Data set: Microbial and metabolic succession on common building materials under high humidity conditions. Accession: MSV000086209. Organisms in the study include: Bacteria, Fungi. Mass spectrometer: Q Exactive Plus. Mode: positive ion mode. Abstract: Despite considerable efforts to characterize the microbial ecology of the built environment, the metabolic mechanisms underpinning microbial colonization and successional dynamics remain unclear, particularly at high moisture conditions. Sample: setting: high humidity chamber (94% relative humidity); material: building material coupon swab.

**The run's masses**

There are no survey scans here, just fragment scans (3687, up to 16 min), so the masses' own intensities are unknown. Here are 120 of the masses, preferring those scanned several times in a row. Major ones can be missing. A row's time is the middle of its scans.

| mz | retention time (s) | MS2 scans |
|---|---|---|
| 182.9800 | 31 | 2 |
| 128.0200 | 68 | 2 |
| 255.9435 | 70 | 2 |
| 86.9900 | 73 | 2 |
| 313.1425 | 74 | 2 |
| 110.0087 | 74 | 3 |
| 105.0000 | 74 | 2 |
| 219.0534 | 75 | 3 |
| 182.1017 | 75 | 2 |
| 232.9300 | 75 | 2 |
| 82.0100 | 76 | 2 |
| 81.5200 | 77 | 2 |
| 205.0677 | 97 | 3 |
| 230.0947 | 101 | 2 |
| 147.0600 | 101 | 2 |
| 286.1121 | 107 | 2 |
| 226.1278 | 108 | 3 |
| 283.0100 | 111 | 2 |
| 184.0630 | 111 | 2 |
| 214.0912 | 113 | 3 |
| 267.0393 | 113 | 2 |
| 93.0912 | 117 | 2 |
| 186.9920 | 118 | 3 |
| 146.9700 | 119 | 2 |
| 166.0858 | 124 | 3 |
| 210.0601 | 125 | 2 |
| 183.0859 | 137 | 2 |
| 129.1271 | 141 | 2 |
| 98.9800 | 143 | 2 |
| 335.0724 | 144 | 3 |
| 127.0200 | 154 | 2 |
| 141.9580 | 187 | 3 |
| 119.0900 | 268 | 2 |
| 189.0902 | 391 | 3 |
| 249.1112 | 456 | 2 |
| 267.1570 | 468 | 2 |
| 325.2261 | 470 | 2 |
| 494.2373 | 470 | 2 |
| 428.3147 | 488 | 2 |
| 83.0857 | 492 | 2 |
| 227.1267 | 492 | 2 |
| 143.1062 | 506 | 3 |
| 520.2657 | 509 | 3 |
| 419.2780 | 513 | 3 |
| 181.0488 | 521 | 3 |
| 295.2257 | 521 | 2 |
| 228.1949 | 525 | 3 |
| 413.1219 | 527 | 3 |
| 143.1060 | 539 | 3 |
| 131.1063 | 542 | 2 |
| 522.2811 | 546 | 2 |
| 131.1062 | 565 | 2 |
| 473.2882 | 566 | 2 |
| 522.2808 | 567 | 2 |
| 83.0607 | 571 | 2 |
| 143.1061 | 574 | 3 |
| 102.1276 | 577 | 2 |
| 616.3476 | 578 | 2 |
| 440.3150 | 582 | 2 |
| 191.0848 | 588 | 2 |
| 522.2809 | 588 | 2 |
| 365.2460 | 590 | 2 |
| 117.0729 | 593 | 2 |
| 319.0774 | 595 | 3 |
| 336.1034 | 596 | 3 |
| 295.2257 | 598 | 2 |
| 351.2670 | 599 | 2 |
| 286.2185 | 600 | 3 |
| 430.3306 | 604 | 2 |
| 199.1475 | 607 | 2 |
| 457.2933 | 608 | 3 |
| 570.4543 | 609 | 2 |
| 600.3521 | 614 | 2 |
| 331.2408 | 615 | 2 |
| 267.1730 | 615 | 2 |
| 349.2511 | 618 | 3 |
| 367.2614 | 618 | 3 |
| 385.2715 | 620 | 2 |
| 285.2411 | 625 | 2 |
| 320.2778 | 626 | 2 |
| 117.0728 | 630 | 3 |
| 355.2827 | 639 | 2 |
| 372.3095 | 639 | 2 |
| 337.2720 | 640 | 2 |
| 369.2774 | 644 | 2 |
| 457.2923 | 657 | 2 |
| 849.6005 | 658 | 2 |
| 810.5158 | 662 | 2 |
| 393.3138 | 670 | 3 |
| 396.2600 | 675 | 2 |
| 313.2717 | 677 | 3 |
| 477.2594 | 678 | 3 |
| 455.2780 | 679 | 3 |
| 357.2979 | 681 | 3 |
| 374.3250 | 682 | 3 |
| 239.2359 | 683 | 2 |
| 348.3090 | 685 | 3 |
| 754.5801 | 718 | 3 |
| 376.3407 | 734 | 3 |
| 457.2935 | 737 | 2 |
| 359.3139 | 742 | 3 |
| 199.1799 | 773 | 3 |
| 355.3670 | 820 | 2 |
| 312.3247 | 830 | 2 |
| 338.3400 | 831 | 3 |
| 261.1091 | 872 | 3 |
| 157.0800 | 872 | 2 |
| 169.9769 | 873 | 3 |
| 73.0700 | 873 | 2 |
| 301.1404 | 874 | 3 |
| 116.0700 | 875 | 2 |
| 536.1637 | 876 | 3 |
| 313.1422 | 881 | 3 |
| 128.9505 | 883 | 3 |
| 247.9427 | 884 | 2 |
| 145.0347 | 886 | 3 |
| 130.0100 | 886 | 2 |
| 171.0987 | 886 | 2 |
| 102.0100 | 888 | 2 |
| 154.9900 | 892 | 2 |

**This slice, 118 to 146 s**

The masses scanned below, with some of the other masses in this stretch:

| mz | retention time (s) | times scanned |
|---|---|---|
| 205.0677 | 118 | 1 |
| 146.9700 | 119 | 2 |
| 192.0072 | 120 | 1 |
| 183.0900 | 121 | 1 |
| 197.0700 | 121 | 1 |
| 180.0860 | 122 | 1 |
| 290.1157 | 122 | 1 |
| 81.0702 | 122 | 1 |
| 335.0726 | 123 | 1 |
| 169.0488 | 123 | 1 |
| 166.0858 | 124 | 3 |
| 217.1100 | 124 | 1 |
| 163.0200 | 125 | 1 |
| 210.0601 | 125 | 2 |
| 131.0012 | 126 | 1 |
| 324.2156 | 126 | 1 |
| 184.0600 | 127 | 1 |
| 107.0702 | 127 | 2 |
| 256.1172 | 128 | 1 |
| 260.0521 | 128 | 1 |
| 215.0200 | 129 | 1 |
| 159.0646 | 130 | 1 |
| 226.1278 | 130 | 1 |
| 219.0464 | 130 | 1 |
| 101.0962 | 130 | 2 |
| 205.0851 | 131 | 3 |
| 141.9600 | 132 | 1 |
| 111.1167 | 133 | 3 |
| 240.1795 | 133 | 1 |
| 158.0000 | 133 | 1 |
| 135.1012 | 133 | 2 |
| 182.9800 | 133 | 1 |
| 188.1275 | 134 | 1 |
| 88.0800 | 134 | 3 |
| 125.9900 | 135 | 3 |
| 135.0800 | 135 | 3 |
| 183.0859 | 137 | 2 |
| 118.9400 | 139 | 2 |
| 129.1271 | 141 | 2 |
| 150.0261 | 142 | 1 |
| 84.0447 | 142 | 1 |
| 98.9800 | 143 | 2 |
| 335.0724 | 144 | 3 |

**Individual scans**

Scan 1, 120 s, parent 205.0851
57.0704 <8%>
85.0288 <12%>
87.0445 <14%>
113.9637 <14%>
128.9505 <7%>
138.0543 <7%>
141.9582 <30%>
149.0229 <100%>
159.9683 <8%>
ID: Likely Monobutyl phthalate, CCCCOC(=O)c1ccccc1C(=O)O (C12H14O4, [M+H-H2O]+). (p = 0.76). Likely class: Benzene and substituted derivatives.
Chance of each structure for C12H14O4 [M+H-H2O]+: 0.76 Monobutyl phthalate, CCCCOC(=O)c1ccccc1C(=O)O; 0.24 something else
Peaks: 57.0704 C4H9+ (*CCCC); 85.0288 C4H5O2+ (C8H8O lost); 87.0445 C4H7O2+ (C8H6O lost); 149.0229 C8H5O3+ (*C(=O)c1ccccc1C(=O)O)

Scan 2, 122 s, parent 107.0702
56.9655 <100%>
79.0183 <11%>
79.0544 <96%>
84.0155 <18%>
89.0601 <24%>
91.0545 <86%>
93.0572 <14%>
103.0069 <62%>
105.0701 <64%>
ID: The ion is C4H11O3+. Much of the strong signal is not assigned to this ion.

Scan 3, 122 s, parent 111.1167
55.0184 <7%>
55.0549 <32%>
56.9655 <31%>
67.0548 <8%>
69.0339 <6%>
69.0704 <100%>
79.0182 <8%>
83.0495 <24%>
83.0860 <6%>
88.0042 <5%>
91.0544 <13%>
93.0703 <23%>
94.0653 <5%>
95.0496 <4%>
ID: Tentative composition C8H15+. (p = 0.82).
Peaks: 55.0549 C4H7+ (C4H8 lost); 67.0548 C5H7+ (C3H8 lost); 69.0704 C5H9+ (C3H6 lost); 83.0860 C6H11+ (C2H4 lost)

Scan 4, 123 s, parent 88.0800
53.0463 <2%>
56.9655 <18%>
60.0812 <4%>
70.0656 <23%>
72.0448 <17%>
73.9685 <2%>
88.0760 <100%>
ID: Not annotated.

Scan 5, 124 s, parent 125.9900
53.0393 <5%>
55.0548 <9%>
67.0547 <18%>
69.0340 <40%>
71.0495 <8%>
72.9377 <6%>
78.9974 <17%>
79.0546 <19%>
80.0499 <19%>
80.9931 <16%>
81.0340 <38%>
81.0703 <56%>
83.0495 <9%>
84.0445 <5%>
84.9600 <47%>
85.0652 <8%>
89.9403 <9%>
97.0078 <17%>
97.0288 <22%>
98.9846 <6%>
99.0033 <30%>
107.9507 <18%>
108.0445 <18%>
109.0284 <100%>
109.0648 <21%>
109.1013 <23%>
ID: Unknown.

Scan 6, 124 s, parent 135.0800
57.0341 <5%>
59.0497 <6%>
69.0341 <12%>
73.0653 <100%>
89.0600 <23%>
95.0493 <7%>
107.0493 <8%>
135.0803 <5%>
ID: The ion is C9H11O+.

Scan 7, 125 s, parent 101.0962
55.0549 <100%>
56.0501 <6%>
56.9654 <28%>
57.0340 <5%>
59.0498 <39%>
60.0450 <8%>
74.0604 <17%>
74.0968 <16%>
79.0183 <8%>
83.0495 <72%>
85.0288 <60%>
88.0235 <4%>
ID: The ion is C6H13O+. A better scan would help confirm this.

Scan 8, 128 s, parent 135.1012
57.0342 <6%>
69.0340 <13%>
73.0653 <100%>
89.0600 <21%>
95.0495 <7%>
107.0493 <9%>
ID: Likely 2-(2-Ethoxyethoxy)ethanol, CCOCCOCCO (C6H14O3, [M+H]+). (p = 0.77).
Chance of each structure for C6H14O3 [M+H]+: 0.77 2-(2-Ethoxyethoxy)ethanol, CCOCCOCCO; 0.23 something else
Peaks: 57.0342 C3H5O+; 69.0340 C4H5O+; 73.0653 C4H9O+ (*CCOCC); 89.0600 C4H9O2+ (C2H6O lost)

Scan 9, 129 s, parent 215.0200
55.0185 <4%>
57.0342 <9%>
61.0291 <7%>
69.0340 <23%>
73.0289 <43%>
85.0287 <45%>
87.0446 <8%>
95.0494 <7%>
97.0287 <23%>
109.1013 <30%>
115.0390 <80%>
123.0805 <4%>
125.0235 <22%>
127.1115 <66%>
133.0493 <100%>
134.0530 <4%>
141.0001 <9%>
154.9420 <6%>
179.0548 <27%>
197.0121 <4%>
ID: Fragments with one fitting formula: 125.0235 C6H5O3+, 97.0287 C5H5O2+, 95.0494 C6H7O+, 85.0287 C4H5O2+, 73.0289 C3H5O2+, 69.0340 C4H5O+, 61.0291 C2H5O2+, 57.0342 C3H5O+.

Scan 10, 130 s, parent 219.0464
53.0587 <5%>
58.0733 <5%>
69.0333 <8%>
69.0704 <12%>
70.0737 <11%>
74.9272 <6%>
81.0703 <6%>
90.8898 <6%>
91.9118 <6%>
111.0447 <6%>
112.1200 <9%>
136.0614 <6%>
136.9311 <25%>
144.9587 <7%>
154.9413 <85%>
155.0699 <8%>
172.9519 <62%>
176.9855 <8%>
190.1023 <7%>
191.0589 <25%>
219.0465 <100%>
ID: Tentative composition C6H12NaO7+. This ion alone may not settle the call. Much of the strong signal is not assigned to this ion.

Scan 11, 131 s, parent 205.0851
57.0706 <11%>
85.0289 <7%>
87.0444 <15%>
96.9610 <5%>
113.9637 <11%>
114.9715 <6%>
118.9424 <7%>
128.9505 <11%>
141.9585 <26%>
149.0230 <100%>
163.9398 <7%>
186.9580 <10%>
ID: Likely Monobutyl phthalate, CCCCOC(=O)c1ccccc1C(=O)O (C12H14O4, [M+H-H2O]+). (p = 0.76). Likely class: Benzene and substituted derivatives.
Chance of each structure for C12H14O4 [M+H-H2O]+: 0.76 Monobutyl phthalate, CCCCOC(=O)c1ccccc1C(=O)O; 0.24 something else
Peaks: 57.0706 C4H9+ (*CCCC); 85.0289 C4H5O2+ (C8H8O lost); 87.0444 C4H7O2+ (C8H6O lost); 149.0230 C8H5O3+ (*C(=O)c1ccccc1C(=O)O)

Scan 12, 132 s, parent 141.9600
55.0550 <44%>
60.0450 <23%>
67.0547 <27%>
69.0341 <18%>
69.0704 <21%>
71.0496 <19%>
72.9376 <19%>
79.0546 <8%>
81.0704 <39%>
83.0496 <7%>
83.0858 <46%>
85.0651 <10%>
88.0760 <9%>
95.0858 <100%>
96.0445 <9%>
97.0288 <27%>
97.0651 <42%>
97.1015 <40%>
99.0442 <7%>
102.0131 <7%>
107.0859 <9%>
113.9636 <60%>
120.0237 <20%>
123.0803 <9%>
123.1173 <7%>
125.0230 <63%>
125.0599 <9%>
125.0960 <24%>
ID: No annotation.

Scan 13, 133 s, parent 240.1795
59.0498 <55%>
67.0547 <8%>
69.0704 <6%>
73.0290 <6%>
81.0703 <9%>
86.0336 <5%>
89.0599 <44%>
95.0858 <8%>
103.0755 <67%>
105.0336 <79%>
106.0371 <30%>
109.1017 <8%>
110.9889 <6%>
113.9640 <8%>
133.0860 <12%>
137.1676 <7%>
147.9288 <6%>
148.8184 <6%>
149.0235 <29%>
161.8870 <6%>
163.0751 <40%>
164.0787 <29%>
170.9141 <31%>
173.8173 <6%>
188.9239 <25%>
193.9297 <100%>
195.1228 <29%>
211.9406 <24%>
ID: The ion is C10H26NO5+. Much of the strong signal is not assigned to this ion.

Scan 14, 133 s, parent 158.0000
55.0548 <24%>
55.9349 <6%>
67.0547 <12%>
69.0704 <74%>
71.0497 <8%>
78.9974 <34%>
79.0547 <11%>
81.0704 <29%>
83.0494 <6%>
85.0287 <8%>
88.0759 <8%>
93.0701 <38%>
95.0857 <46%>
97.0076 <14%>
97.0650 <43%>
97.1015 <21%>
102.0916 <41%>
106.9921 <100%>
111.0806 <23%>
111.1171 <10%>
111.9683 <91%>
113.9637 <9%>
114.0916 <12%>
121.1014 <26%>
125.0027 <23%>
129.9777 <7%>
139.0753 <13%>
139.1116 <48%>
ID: Not annotated.

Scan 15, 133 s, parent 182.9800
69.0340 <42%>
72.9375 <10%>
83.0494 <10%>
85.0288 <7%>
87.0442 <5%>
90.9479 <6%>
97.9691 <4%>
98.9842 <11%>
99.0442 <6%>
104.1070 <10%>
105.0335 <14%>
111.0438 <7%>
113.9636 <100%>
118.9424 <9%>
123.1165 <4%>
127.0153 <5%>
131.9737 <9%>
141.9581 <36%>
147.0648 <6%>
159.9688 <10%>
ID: Reads as inorganic or metal-containing ion. (p = 0.80)

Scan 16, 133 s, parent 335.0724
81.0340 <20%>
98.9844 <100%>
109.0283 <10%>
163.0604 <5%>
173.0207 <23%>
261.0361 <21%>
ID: Ion C9H20O11P+, likely [M+H]+ of C9H19O11P; structure open. (p = 1.00). Likely class: Glycerophospholipids.
Chance of each structure for C9H19O11P [M+H]+: 0.39 Glycerylphosphoinositol, O=P(O)(OCC(O)CO)OC1C(O)C(O)C(O)C(O)C1O; 0.04 O=P(O)(OCC(O)CO)OC1OC(CO)C(O)C(O)C1O; 0.03 O=P(O)(OC(CO)CO)OC1C(O)C(O)C(O)C(O)C1O (in silico); 0.54 something else
Peaks: 81.0340 C5H5O+; 98.9844 H4O4P+; 109.0283 C6H5O2+; 163.0604 C6H11O5+ (C3H9O6P lost); 173.0207 C3H10O6P+ (C6H10O5 lost); 261.0361 C6H14O9P+ (C3H6O2 lost)

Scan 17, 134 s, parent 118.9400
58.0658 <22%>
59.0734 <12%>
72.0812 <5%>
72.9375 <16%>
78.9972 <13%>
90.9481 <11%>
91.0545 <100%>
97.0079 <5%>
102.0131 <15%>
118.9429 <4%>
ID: Not annotated.

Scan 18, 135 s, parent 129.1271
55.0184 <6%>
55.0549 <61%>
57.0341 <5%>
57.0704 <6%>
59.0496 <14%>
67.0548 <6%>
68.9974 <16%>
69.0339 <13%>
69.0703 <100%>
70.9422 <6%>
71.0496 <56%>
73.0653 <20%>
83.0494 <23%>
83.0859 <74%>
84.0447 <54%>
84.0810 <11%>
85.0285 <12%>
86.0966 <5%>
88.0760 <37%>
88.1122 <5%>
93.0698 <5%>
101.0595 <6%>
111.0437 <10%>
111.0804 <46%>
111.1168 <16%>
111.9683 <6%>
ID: Neutral losses: H2O to 111.1168, C2H6O to 83.0859, C4H8 to 73.0653. Fragments with one fitting formula: 111.1168 C8H15+, 88.1122 C5H14N+, 86.0966 C5H12N+, 84.0810 C5H10N+, 83.0859 C6H11+, 73.0653 C4H9O+, 71.0496 C4H7O+, 69.0703 C5H9+, 59.0496 C3H7O+, 57.0704 C4H9+, 57.0341 C3H5O+, 55.0549 C4H7+.

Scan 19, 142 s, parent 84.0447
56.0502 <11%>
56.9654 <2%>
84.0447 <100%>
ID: Tentative composition C4H6NO+. (p = 0.77).
Peaks: 56.0502 C3H6N+ (CO lost); 84.0447 C4H6NO+ precursor

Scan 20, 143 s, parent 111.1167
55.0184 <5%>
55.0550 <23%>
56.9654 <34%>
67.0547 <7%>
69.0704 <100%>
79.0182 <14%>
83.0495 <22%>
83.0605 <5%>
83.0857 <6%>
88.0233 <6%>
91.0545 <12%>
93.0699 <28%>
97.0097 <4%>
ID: The ion is C8H15+. (p = 1.00).
Peaks: 55.0550 C4H7+ (C4H8 lost); 67.0547 C5H7+ (C3H8 lost); 69.0704 C5H9+ (C3H6 lost); 83.0857 C6H11+ (C2H4 lost)

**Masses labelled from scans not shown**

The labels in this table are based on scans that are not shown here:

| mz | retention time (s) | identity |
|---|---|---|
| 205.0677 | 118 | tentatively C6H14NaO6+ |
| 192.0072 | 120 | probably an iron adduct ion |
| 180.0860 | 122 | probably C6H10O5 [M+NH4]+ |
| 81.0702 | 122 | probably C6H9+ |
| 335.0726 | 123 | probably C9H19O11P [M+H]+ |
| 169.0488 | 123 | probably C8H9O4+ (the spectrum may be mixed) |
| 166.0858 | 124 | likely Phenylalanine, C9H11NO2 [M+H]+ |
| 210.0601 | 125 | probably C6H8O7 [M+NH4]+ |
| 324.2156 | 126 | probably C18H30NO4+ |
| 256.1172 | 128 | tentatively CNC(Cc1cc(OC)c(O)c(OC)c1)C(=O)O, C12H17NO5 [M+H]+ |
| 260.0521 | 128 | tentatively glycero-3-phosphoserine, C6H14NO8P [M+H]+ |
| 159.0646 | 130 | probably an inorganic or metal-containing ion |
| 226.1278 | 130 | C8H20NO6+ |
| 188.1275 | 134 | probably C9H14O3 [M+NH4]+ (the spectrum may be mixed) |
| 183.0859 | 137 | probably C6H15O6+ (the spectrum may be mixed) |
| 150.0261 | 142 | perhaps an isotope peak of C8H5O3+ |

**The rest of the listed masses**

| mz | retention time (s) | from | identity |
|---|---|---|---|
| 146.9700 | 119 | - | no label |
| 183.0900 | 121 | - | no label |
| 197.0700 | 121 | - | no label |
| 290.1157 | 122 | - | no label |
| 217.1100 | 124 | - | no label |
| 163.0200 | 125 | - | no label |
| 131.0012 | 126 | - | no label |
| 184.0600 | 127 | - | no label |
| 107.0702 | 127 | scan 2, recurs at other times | probably C4H11O3+ (the spectrum may be mixed) (perhaps background, or a peak's tail) |
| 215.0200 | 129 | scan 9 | no label |
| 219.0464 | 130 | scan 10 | tentatively C6H12NaO7+ (the spectrum may be mixed) |
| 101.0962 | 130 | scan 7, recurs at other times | probably C6H13O+ (perhaps background, or a peak's tail) |
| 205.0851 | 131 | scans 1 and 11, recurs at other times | likely Monobutyl phthalate, C12H14O4 [M+H-H2O]+, usually a lab contaminant (perhaps background, or a peak's tail) |
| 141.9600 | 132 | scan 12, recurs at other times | no label (perhaps background, or a peak's tail) |
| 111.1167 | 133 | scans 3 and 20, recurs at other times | tentatively C8H15+ (perhaps background, or a peak's tail) |
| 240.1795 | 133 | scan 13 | probably C10H26NO5+ (the spectrum may be mixed) |
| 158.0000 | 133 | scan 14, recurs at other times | no label (perhaps background, or a peak's tail) |
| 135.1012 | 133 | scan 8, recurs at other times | likely 2-(2-Ethoxyethoxy)ethanol, C6H14O3 [M+H]+, usually a lab contaminant (perhaps background, or a peak's tail) |
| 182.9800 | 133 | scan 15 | probably an inorganic or metal-containing ion |
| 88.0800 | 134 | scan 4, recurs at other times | no label (perhaps background, or a peak's tail) |
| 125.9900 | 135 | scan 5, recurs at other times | no label (perhaps background, or a peak's tail) |
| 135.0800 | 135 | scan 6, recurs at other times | probably C9H11O+ (perhaps background, or a peak's tail) |
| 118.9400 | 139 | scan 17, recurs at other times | no label (perhaps background, or a peak's tail) |
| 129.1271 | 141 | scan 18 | no label |
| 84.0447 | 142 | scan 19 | tentatively C4H6NO+ |
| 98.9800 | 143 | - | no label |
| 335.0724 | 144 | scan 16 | probably C9H19O11P [M+H]+ |